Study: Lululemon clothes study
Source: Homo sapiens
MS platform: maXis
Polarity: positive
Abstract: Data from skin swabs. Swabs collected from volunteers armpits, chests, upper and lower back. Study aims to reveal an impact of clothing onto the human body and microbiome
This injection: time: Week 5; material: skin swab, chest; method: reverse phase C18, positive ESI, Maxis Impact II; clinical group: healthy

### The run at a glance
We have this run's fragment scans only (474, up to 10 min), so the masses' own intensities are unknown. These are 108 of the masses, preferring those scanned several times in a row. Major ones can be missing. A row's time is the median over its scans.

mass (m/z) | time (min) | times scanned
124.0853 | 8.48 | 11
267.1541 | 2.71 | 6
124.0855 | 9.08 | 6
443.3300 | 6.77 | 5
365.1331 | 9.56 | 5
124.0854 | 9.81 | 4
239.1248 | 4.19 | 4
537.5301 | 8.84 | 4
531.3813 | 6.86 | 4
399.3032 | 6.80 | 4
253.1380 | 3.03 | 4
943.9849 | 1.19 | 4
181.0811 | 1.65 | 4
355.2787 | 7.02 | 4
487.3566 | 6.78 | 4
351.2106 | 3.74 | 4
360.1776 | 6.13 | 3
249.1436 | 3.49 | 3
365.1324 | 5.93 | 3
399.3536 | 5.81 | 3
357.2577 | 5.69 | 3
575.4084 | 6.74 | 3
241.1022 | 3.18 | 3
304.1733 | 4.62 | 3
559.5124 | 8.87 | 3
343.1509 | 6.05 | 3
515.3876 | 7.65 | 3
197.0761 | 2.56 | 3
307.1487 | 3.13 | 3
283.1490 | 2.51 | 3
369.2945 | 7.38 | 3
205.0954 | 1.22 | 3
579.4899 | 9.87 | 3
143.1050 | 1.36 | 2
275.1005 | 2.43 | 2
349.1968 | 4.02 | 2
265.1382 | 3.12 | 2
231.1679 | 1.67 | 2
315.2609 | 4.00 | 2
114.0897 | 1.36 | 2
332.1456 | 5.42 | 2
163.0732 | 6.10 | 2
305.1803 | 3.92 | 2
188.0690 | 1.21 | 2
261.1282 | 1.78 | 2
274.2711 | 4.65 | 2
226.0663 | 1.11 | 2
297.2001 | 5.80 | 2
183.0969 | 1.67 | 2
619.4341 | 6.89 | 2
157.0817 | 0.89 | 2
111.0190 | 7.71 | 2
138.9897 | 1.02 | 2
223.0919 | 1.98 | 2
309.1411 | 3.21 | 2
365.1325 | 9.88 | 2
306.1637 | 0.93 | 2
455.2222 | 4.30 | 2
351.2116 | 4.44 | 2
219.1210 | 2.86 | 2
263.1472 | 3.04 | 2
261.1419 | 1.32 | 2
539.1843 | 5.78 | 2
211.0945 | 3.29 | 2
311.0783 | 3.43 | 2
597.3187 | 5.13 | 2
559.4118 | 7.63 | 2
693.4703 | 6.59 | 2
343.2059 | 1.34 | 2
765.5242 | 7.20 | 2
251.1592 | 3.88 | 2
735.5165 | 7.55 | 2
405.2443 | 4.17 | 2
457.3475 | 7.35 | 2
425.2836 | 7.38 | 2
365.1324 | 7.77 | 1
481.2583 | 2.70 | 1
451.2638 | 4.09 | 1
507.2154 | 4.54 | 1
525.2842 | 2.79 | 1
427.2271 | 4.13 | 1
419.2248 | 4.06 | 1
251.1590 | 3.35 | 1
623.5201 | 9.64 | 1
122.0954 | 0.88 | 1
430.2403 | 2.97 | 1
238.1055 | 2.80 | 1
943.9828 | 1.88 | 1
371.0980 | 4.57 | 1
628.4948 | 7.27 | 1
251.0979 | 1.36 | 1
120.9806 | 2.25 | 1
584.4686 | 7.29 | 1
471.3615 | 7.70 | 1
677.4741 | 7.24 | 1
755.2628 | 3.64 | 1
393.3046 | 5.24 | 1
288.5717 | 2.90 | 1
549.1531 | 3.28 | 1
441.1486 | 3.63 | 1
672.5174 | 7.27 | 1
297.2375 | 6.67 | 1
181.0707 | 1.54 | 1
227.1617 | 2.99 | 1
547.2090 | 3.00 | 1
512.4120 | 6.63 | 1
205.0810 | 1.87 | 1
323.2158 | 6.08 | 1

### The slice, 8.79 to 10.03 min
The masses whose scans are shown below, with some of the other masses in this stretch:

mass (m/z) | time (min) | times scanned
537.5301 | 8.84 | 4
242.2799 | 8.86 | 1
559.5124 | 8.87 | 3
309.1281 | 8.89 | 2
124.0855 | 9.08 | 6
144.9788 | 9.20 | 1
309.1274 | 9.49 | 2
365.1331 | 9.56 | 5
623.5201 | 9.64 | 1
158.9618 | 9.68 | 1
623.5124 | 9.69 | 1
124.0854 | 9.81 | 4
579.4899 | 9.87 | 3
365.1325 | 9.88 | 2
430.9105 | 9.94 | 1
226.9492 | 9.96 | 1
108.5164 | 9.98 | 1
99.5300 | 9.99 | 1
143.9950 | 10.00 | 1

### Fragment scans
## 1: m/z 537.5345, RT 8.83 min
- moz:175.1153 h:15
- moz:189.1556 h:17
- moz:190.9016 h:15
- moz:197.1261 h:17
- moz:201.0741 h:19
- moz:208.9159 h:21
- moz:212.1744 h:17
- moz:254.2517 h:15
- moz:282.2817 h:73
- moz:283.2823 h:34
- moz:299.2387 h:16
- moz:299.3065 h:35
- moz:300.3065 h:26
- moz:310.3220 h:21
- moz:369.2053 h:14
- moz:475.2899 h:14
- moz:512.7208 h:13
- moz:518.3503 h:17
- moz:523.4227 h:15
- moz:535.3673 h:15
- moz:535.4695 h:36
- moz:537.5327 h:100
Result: Tentative composition C34H69N2O2+. A better scan would help confirm this. Some main peaks are unassigned, so the spectrum may be mixed.

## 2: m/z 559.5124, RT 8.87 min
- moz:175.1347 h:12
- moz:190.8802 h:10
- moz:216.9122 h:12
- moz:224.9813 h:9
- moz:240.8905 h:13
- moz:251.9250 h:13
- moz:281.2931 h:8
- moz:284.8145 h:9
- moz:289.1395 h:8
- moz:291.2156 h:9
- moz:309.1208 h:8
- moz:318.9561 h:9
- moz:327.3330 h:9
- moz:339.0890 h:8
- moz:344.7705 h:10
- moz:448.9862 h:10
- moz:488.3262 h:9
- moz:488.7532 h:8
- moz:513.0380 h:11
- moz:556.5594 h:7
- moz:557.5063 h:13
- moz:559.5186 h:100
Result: Tentative composition C34H68N2NaO2+. Another ion of the same compound would help confirm this.

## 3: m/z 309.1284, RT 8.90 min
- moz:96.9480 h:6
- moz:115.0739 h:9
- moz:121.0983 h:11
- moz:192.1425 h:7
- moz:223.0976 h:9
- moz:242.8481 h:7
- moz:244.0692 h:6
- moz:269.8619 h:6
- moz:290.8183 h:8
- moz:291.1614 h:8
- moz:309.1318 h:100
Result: Tentative composition C14H22NaO6+. Another ion of the same compound would help confirm this.

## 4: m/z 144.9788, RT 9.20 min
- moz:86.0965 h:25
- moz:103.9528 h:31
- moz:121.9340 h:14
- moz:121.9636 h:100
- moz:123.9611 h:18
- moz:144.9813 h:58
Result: Reads as inorganic or metal-containing ion. A better scan would help confirm this. Confidence 0.71.

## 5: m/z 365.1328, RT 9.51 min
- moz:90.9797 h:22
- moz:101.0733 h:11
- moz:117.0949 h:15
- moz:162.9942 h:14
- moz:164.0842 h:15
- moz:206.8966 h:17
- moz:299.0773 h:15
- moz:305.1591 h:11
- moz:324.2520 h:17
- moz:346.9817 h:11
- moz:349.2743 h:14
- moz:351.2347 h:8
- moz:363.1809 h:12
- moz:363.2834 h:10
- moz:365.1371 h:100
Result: Tentative composition C20H22NaO5+. Another ion of the same compound would help confirm this.

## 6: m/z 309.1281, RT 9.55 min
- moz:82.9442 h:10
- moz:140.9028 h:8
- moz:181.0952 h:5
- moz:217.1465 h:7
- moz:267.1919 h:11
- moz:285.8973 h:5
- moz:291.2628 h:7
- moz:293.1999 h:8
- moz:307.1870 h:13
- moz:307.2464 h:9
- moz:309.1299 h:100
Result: Tentative composition C14H22NaO6+. Another ion of the same compound would help confirm this.

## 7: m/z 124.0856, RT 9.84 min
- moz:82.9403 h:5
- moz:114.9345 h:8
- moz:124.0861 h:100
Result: Tentative composition C6H10N3+. A better scan would help confirm this.

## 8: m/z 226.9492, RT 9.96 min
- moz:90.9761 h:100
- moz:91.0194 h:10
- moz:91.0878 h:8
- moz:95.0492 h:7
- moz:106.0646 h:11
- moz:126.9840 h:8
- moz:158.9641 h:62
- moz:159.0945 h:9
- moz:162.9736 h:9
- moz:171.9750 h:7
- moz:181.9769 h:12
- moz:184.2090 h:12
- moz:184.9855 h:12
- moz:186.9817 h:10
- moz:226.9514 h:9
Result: Reads as salt cluster ion. Confidence 0.97.

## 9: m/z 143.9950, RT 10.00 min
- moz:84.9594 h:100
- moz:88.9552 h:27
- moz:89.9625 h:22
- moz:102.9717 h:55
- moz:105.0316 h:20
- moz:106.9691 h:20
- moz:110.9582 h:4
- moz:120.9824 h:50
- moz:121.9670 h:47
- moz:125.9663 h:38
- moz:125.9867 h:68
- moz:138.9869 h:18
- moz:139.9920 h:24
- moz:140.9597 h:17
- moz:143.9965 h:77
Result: Reads as inorganic or metal-containing ion. Confidence 0.80.

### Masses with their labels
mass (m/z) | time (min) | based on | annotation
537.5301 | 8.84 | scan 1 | tentatively C34H69N2O2+ (the spectrum may be mixed)
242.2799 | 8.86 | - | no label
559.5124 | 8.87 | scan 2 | tentatively C34H68N2NaO2+
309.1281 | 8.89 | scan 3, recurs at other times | tentatively C14H22NaO6+ (perhaps background, or a peak's tail)
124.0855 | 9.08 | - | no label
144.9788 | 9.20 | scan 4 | probably an inorganic or metal-containing ion
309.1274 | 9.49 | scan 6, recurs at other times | tentatively C14H22NaO6+ (perhaps background, or a peak's tail)
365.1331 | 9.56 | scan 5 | tentatively C20H22NaO5+
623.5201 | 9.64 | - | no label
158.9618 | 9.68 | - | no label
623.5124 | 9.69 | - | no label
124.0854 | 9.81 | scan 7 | tentatively C6H10N3+
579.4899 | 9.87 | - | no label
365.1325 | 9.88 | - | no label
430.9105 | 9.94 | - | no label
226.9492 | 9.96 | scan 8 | probably a salt cluster ion
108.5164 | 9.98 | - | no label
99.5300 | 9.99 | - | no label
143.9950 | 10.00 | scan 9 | probably an inorganic or metal-containing ion